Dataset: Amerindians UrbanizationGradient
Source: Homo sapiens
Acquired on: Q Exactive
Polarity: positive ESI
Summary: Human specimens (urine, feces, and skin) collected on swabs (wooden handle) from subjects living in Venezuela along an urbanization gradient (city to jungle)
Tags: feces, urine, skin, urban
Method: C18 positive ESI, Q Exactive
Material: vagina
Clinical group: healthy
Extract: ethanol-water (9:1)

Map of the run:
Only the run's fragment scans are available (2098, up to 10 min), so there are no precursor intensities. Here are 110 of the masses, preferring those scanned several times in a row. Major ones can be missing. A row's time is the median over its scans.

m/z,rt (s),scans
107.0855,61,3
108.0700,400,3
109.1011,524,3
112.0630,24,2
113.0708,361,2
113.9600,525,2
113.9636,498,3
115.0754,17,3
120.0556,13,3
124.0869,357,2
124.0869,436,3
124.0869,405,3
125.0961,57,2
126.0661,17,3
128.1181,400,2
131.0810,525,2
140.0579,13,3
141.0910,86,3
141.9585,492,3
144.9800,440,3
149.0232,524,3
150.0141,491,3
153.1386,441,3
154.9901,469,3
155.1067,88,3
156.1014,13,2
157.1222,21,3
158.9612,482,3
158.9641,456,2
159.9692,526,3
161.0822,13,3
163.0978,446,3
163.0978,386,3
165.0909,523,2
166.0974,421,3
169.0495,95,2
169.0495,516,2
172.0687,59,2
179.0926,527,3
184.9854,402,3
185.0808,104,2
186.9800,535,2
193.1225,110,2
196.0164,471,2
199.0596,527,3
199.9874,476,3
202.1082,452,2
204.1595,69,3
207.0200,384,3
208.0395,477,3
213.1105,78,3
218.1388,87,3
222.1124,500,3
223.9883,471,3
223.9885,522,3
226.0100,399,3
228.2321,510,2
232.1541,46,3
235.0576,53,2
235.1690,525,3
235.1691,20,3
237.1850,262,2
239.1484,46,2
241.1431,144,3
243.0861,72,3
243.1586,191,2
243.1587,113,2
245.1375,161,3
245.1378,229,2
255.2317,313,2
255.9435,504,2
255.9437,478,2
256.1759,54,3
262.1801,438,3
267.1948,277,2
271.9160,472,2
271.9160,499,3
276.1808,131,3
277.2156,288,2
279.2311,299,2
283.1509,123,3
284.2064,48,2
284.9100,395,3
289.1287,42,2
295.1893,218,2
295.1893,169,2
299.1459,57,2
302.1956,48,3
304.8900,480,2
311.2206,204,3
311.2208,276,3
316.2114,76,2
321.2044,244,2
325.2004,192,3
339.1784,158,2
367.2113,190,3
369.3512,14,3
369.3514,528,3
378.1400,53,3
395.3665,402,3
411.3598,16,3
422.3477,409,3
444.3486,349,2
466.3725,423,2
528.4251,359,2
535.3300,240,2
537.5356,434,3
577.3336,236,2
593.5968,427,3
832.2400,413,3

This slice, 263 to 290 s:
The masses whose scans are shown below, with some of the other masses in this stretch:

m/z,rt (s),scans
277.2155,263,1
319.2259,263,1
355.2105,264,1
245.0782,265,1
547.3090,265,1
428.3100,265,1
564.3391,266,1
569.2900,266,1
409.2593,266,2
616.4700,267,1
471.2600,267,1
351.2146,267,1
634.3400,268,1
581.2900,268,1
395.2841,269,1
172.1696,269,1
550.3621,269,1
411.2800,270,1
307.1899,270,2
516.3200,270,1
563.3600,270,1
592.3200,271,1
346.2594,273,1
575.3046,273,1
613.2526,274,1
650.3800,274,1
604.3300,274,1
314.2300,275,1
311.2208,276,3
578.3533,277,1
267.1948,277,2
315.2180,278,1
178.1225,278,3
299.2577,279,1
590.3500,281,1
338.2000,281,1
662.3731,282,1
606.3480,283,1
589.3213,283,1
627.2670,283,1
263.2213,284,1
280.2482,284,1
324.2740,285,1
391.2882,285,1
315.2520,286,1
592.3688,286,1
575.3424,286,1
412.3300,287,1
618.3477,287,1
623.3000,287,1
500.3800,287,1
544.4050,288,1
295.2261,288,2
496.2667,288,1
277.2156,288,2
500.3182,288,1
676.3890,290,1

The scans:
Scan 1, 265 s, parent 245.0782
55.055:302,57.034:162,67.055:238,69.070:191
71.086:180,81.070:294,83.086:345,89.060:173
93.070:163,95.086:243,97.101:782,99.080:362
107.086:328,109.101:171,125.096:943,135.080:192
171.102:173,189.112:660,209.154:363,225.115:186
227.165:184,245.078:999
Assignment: Tentative composition C12H14NaO4+. A better scan would help confirm this. Estimated probability 0.84.
Assigned peaks:
- 55.055 C4H7+
- 57.034 C3H5O+
- 67.055 C5H7+
- 69.070 C5H9+
- 71.086 C5H11+
- 81.070 C6H9+
- 83.086 C6H11+
- 89.060 C4H9O2+
- 93.070 C7H9+
- 95.086 C7H11+
- 99.080 C6H11O+
- 107.086 C8H11+
- 109.101 C8H13+
- 245.078 C12H14NaO4+ (precursor)

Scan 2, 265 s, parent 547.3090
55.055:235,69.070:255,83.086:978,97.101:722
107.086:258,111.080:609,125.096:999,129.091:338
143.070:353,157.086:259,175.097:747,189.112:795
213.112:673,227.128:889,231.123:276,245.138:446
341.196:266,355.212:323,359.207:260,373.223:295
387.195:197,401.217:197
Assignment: Tentative composition C27H47O11+.
Assigned peaks:
- 55.055 C4H7+
- 69.070 C5H9+
- 83.086 C6H11+
- 97.101 C7H13+
- 107.086 C8H11+
- 111.080 C7H11O+
- 129.091 C7H13O2+
- 143.070 C7H11O3+
- 157.086 C8H13O3+
- 175.097 C8H15O4+
- 189.112 C9H17O4+
- 213.112 C11H17O4+
- 227.128 C12H19O4+
- 231.123 C11H19O5+
- 245.138 C12H21O5+
- 341.196 C18H29O6+
- 355.212 C19H31O6+
- 359.207 C18H31O7+
- 373.223 C19H33O7+
- 401.217 C20H33O8+

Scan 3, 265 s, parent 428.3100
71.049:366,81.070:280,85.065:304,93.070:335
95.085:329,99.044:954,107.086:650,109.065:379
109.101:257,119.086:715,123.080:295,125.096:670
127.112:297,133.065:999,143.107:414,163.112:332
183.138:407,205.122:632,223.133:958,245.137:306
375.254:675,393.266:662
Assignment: Fragments with one fitting formula: 119.086 C9H11+, 109.101 C8H13+, 107.086 C8H11+, 95.085 C7H11+, 93.070 C7H9+, 85.065 C5H9O+, 81.070 C6H9+, 71.049 C4H7O+. No confident formula. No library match.

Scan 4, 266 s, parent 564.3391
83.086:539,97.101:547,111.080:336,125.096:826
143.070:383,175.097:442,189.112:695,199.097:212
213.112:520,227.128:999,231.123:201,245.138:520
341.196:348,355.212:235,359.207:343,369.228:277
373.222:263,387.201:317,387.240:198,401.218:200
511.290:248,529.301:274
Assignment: Tentative composition C27H50NO11+.
Assigned peaks:
- 83.086 C6H11+
- 97.101 C7H13+
- 111.080 C7H11O+
- 143.070 C7H11O3+
- 175.097 C8H15O4+
- 189.112 C9H17O4+
- 199.097 C10H15O4+
- 213.112 C11H17O4+
- 227.128 C12H19O4+
- 231.123 C11H19O5+
- 245.138 C12H21O5+
- 341.196 C18H29O6+
- 355.212 C19H31O6+
- 359.207 C18H31O7+
- 369.228 C20H33O6+
- 373.222 C19H33O7+
- 387.201 C19H31O8+
- 387.240 C20H35O7+
- 401.218 C20H33O8+
- 511.290 C27H43O9+
- 529.301 C27H45O10+

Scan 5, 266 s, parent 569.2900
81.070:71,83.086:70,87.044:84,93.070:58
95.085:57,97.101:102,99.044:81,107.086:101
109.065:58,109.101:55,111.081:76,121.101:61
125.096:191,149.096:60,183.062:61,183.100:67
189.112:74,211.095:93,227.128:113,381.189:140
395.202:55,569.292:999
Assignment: Likely formula C27H46O11 ([M+Na]+, ion C27H46NaO11+). This ion alone may not settle the call. Estimated probability 0.72.
Assigned peaks:
- 81.070 C6H9+
- 83.086 C6H11+
- 87.044 C4H7O2+
- 93.070 C7H9+
- 95.085 C7H11+
- 97.101 C7H13+
- 99.044 C5H7O2+
- 107.086 C8H11+
- 109.065 C7H9O+
- 109.101 C8H13+
- 111.081 C7H11O+
- 149.096 C10H13O+
- 183.062 C7H12NaO4+
- 183.100 C8H16NaO3+
- 189.112 C9H17O4+
- 211.095 C9H16NaO4+
- 227.128 C12H19O4+
- 395.202 C19H32NaO7+
- 569.292 C27H46NaO11+ (precursor)

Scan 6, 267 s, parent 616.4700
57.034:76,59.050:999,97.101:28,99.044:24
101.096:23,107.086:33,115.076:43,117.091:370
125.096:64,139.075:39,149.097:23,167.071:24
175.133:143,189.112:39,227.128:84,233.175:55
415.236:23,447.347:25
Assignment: Formula candidates: C34H67NO6P+, score 0.60. The first would be C34H66NO6P as [M+H]+. If C34H67NO6P+: assigned product ions: 175.133 C9H19O3+, 117.091 C6H13O2+, 115.076 C6H11O2+, 59.050 C3H7O+, 57.034 C3H5O+. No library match.

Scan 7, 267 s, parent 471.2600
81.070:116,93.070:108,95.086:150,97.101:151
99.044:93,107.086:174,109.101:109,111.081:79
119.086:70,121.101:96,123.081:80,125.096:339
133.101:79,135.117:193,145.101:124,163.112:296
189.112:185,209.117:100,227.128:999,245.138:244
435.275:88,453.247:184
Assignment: Likely formula C24H38O9 ([M+H]+, ion C24H39O9+). Estimated probability 0.82.
Assigned peaks:
- 81.070 C6H9+
- 93.070 C7H9+
- 95.086 C7H11+
- 97.101 C7H13+
- 99.044 C5H7O2+
- 107.086 C8H11+
- 109.101 C8H13+
- 111.081 C7H11O+
- 119.086 C9H11+
- 135.117 C10H15+
- 145.101 C11H13+
- 163.112 C11H15O+
- 189.112 C9H17O4+
- 209.117 C12H17O3+
- 227.128 C12H19O4+
- 245.138 C12H21O5+
- 453.247 C24H37O8+

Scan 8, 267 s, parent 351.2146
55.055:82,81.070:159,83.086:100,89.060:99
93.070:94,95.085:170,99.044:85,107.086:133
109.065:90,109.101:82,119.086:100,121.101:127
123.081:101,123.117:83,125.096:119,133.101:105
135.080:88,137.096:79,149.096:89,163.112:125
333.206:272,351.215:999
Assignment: Fragments with one fitting formula: 149.096 C10H13O+, 123.117 C9H15+, 119.086 C9H11+, 109.101 C8H13+, 109.065 C7H9O+, 107.086 C8H11+, 99.044 C5H7O2+, 95.085 C7H11+, 93.070 C7H9+, 89.060 C4H9O2+, 83.086 C6H11+, 81.070 C6H9+, 55.055 C4H7+. Often a marker: 89.060 (polyethylene glycol unit); isomers are possible. No confident formula. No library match.

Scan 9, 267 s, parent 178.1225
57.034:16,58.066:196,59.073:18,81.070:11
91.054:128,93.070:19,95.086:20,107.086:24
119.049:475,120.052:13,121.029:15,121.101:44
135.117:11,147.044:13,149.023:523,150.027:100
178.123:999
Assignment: Likely formula C11H16NO ([M]+, ion C11H16NO+). Estimated probability 0.90.
Assigned peaks:
- 58.066 C3H8N+
- 91.054 C7H7+
- 107.086 C8H11+
- 119.049 C8H7O+
- 178.123 C11H16NO+ (precursor)

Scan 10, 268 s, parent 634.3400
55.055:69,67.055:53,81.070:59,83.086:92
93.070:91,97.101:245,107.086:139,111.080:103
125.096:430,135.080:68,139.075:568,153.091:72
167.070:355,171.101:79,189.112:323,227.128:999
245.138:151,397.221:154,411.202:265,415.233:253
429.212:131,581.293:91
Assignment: Tentative composition C30H52NO13+. Estimated probability 0.69.
Assigned peaks:
- 55.055 C4H7+
- 67.055 C5H7+
- 81.070 C6H9+
- 83.086 C6H11+
- 93.070 C7H9+
- 97.101 C7H13+
- 107.086 C8H11+
- 111.080 C7H11O+
- 139.075 C8H11O2+
- 153.091 C9H13O2+
- 167.070 C9H11O3+
- 171.101 C9H15O3+
- 189.112 C9H17O4+
- 227.128 C12H19O4+
- 245.138 C12H21O5+
- 397.221 C21H33O7+
- 411.202 C21H31O8+
- 415.233 C21H35O8+
- 429.212 C21H33O9+
- 581.293 C30H45O11+

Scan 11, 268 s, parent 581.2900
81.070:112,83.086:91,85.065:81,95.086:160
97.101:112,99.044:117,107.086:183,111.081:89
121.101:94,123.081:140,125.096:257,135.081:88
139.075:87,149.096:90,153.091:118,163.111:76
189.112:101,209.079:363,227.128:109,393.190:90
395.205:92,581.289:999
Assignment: Tentatively taurolithocholate sulfate, CC(CCC(=O)NCCS(=O)(=O)O)C1CCC2C3CCC4CC(OS(=O)(=O)O)CCC4(C)C3CCC12C (C26H45NO8S2, [M+NH4]+). Estimated probability 0.69. Likely class: Steroids and steroid derivatives. A better scan would help confirm this.
Candidates for C26H45NO8S2 [M+NH4]+, with the chance of each:
- taurolithocholate sulfate, CC(CCC(=O)NCCS(=O)(=O)O)C1CCC2C3CCC4CC(OS(=O)(=O)O)CCC4(C)C3CCC12C, p=0.69
- something else, p=0.31
Assigned peaks:
- 81.070 C6H9+
- 83.086 C6H11+
- 85.065 C5H9O+
- 95.086 C7H11+
- 97.101 C7H13+
- 99.044 C5H7O2+
- 107.086 C8H11+
- 111.081 C7H11O+
- 139.075 C8H11O2+
- 149.096 C10H13O+
- 153.091 C9H13O2+
- 163.111 C11H15O+
- 189.112 C9H17O4+
- 209.079 C7H17N2OS2+
- 227.128 C12H19O4+
- 393.190 C17H33N2O4S2+
- 395.205 C17H35N2O4S2+
- 581.289 C26H49N2O8S2+ (precursor)

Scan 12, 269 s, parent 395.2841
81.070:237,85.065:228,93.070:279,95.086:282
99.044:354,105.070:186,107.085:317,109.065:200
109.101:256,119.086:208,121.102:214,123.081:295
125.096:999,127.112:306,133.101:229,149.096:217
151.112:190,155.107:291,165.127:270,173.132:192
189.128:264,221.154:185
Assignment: Fragments with one fitting formula: 173.132 C13H17+, 155.107 C9H15O2+, 151.112 C10H15O+, 149.096 C10H13O+, 119.086 C9H11+, 109.101 C8H13+, 107.085 C8H11+, 105.070 C8H9+, 95.086 C7H11+, 93.070 C7H9+, 81.070 C6H9+. No confident formula. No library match.

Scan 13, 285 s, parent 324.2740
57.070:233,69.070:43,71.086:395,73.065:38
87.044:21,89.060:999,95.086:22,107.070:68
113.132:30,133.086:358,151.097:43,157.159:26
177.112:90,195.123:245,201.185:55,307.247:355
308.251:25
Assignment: Tentatively CCCCCCCCOCCOCCOCCOCCO (C16H34O5, [M+NH4]+). Estimated probability 0.65. Likely class: Organooxygen compounds.
Candidates for C16H34O5 [M+NH4]+, with the chance of each:
- CCCCCCCCOCCOCCOCCOCCO, p=0.65
- something else, p=0.35
Assigned peaks:
- 57.070 C4H9+
- 69.070 C5H9+
- 71.086 C5H11+
- 89.060 C4H9O2+
- 107.070 C4H11O3+
- 151.097 C6H15O4+
- 177.112 C8H17O4+
- 195.123 C8H19O5+
- 307.247 C16H35O5+

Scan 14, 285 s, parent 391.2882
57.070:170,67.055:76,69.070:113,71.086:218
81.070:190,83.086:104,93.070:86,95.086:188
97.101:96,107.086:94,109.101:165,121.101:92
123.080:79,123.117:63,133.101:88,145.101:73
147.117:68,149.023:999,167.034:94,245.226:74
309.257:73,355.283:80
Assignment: Fragments with one fitting formula: 147.117 C11H15+, 145.101 C11H13+, 123.117 C9H15+, 109.101 C8H13+, 107.086 C8H11+, 97.101 C7H13+, 95.086 C7H11+, 93.070 C7H9+, 83.086 C6H11+, 81.070 C6H9+, 71.086 C5H11+, 69.070 C5H9+, 67.055 C5H7+, 57.070 C4H9+. Formula candidates: C21H43O4S+, score 0.24. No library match.

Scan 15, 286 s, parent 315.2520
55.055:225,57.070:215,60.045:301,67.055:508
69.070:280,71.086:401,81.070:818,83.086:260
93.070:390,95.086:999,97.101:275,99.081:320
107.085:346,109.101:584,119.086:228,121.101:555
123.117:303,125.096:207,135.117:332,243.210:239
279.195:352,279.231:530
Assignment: Likely formula C18H34O4 ([M+H]+, ion C18H35O4+). Estimated probability 0.79. Likely class: Fatty Acyls.
Assigned peaks:
- 55.055 C4H7+
- 57.070 C4H9+
- 67.055 C5H7+
- 69.070 C5H9+
- 71.086 C5H11+
- 81.070 C6H9+
- 83.086 C6H11+
- 93.070 C7H9+
- 95.086 C7H11+
- 97.101 C7H13+
- 99.081 C6H11O+
- 107.085 C8H11+
- 109.101 C8H13+
- 119.086 C9H11+
- 123.117 C9H15+
- 135.117 C10H15+
- 243.210 C18H27+
- 279.231 C18H31O2+

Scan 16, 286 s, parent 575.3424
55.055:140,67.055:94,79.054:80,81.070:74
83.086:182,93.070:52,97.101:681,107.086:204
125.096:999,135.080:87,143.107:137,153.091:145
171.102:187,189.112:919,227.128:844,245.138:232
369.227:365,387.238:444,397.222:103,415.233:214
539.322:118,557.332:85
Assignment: Tentative composition C29H51O11+.
Assigned peaks:
- 55.055 C4H7+
- 67.055 C5H7+
- 79.054 C6H7+
- 81.070 C6H9+
- 83.086 C6H11+
- 93.070 C7H9+
- 97.101 C7H13+
- 107.086 C8H11+
- 143.107 C8H15O2+
- 153.091 C9H13O2+
- 171.102 C9H15O3+
- 189.112 C9H17O4+
- 227.128 C12H19O4+
- 245.138 C12H21O5+
- 369.227 C20H33O6+
- 387.238 C20H35O7+
- 397.222 C21H33O7+
- 415.233 C21H35O8+
- 539.322 C29H47O9+
- 557.332 C29H49O10+

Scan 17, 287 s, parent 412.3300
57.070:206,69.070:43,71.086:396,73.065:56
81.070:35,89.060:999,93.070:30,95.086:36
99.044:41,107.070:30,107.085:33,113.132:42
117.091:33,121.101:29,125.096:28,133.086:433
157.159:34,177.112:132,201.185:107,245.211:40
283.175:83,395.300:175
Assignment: Fragments with one fitting formula: 89.060 C4H9O2+, 73.065 C4H9O+, 71.086 C5H11+, 57.070 C4H9+. Often a marker: 89.060 (polyethylene glycol unit); isomers are possible. No confident formula. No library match.

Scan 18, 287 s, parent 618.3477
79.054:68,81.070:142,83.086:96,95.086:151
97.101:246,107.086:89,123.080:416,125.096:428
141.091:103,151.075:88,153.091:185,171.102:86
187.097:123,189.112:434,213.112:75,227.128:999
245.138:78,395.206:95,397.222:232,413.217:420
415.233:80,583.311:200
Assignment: Tentative composition C30H52NO12+. This ion alone may not settle the call. Estimated probability 0.68.
Assigned peaks:
- 79.054 C6H7+
- 81.070 C6H9+
- 83.086 C6H11+
- 95.086 C7H11+
- 97.101 C7H13+
- 107.086 C8H11+
- 141.091 C8H13O2+
- 151.075 C9H11O2+
- 153.091 C9H13O2+
- 171.102 C9H15O3+
- 187.097 C9H15O4+
- 189.112 C9H17O4+
- 213.112 C11H17O4+
- 227.128 C12H19O4+
- 245.138 C12H21O5+
- 395.206 C21H31O7+
- 397.222 C21H33O7+
- 413.217 C21H33O8+
- 415.233 C21H35O8+
- 583.311 C30H47O11+

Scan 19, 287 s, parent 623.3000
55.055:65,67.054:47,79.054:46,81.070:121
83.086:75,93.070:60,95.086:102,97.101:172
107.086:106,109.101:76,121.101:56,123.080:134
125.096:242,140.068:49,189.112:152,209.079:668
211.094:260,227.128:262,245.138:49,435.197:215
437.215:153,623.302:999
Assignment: Tentative composition C30H48NaO12+. Estimated probability 0.58.
Assigned peaks:
- 55.055 C4H7+
- 67.054 C5H7+
- 79.054 C6H7+
- 81.070 C6H9+
- 83.086 C6H11+
- 93.070 C7H9+
- 95.086 C7H11+
- 97.101 C7H13+
- 107.086 C8H11+
- 109.101 C8H13+
- 189.112 C9H17O4+
- 209.079 C9H14NaO4+
- 211.094 C9H16NaO4+
- 227.128 C12H19O4+
- 435.197 C21H32NaO8+
- 623.302 C30H48NaO12+ (precursor)

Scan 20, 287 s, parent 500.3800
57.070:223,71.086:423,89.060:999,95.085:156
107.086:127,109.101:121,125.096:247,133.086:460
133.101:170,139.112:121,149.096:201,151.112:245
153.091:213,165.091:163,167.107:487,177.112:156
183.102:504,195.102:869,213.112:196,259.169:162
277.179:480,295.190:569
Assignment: Likely formula C24H50O9 ([M+NH4]+, ion C24H54NO9+). Estimated probability 0.71.
Candidates for C24H50O9 [M+NH4]+, with the chance of each:
- CCCCCCCCOCCOCCOCCOCCOCCOCCOCCOCCO, p=0.36
- something else, p=0.64
Assigned peaks:
- 57.070 C4H9+
- 71.086 C5H11+
- 89.060 C4H9O2+
- 95.085 C7H11+
- 107.086 C8H11+
- 109.101 C8H13+
- 139.112 C9H15O+
- 149.096 C10H13O+
- 151.112 C10H15O+
- 153.091 C9H13O2+
- 165.091 C10H13O2+
- 167.107 C10H15O2+
- 177.112 C8H17O4+
- 183.102 C10H15O3+
- 195.102 C11H15O3+
- 213.112 C11H17O4+
- 259.169 C17H23O2+

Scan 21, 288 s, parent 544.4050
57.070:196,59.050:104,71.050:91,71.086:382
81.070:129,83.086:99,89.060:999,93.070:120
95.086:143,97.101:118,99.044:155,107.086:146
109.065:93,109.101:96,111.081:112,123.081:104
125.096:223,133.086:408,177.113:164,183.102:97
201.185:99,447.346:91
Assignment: Tentatively CCCCCCCCOCCOCCOCCOCCOCCOCCOCCOCCOCCO (C26H54O10, [M+NH4]+). Estimated probability 0.52. Likely class: Organooxygen compounds. A better scan would help confirm this.
Candidates for C26H54O10 [M+NH4]+, with the chance of each:
- CCCCCCCCOCCOCCOCCOCCOCCOCCOCCOCCOCCO, p=0.52
- CCCCC(CC)COCCOCCOCCOCCOCCOCCOCCOCCOCCO, p=0.06
- something else, p=0.42
Assigned peaks:
- 57.070 C4H9+
- 59.050 C3H7O+
- 71.050 C4H7O+
- 71.086 C5H11+
- 81.070 C6H9+
- 83.086 C6H11+
- 89.060 C4H9O2+
- 93.070 C7H9+
- 95.086 C7H11+
- 97.101 C7H13+
- 99.044 C5H7O2+
- 107.086 C8H11+
- 109.065 C7H9O+
- 109.101 C8H13+
- 111.081 C7H11O+
- 177.113 C8H17O4+
- 183.102 C10H15O3+
- 201.185 C12H25O2+

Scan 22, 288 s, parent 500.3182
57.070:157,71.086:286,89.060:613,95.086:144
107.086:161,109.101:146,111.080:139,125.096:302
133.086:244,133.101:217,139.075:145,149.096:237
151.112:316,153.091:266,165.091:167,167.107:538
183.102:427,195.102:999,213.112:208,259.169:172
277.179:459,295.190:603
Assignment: Fragments with one fitting formula: 109.101 C8H13+, 107.086 C8H11+, 95.086 C7H11+, 89.060 C4H9O2+, 71.086 C5H11+, 57.070 C4H9+. Often a marker: 89.060 (polyethylene glycol unit); isomers are possible. Formula candidates: C24H47NNaO8+, score 0.09. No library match.

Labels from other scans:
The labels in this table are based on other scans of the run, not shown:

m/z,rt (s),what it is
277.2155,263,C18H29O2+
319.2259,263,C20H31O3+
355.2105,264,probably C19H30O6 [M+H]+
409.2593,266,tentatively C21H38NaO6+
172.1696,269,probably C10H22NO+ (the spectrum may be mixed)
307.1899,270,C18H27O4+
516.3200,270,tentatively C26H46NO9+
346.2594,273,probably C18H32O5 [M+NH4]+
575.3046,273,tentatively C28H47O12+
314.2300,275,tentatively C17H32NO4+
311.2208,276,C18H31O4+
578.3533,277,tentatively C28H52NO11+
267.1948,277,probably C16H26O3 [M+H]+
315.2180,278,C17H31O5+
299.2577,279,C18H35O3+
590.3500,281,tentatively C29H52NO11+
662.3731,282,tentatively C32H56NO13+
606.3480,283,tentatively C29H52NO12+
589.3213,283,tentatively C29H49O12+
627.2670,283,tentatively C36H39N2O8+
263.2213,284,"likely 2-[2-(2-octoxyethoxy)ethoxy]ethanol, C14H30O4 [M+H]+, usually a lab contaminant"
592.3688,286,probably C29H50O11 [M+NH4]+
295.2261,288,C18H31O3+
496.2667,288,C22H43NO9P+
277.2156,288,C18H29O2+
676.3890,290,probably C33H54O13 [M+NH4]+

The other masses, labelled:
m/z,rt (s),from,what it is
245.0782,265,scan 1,tentatively C12H14NaO4+
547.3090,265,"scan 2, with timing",probably [M+H]+ of the molecule that gives 569.2900 (C27H46O11)
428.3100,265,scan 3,unknown
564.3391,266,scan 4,tentatively C27H50NO11+
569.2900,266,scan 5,probably C27H46O11 [M+Na]+
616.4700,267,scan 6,unknown
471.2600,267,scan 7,probably C24H38O9 [M+H]+
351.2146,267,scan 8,unknown
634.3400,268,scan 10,tentatively C30H52NO13+
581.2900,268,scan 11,"tentatively taurolithocholate sulfate, C26H45NO8S2 [M+NH4]+"
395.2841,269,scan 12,unknown
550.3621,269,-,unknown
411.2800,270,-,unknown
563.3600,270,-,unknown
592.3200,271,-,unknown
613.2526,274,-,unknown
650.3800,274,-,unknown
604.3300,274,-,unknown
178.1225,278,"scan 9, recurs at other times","probably C11H16NO [M]+ (perhaps background, or a peak's tail)"
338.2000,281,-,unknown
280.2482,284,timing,"probably [M+NH4]+ of the molecule that gives 263.2213 (likely 2-[2-(2-octoxyethoxy)ethoxy]ethanol), usually a lab contaminant"
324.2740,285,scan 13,"tentatively CCCCCCCCOCCOCCOCCOCCO, C16H34O5 [M+NH4]+, usually a lab contaminant"
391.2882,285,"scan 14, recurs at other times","unknown (perhaps background, or a peak's tail)"
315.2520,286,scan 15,probably C18H34O4 [M+H]+
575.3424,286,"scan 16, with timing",probably [M+H]+ of the molecule that gives 592.3688 (C29H50O11)
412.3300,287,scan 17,unknown
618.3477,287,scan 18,tentatively C30H52NO12+
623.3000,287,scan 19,tentatively C30H48NaO12+
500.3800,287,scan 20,probably C24H50O9 [M+NH4]+
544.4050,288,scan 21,"tentatively CCCCCCCCOCCOCCOCCOCCOCCOCCOCCOCCOCCO, C26H54O10 [M+NH4]+, usually a lab contaminant"
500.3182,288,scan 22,unknown

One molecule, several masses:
- At 266 s, 2 masses probably come from one molecule, C27H46O11: 569.2900 [M+Na]+ and 547.3090 [M+H]+.
- At 284 s, 2 masses probably come from one molecule, likely 2-[2-(2-octoxyethoxy)ethoxy]ethanol (C14H30O4), usually a lab contaminant: 263.2213 [M+H]+ and 280.2482 [M+NH4]+.
- At 286 s, 2 masses probably come from one molecule, C29H50O11: 592.3688 [M+NH4]+ and 575.3424 [M+H]+.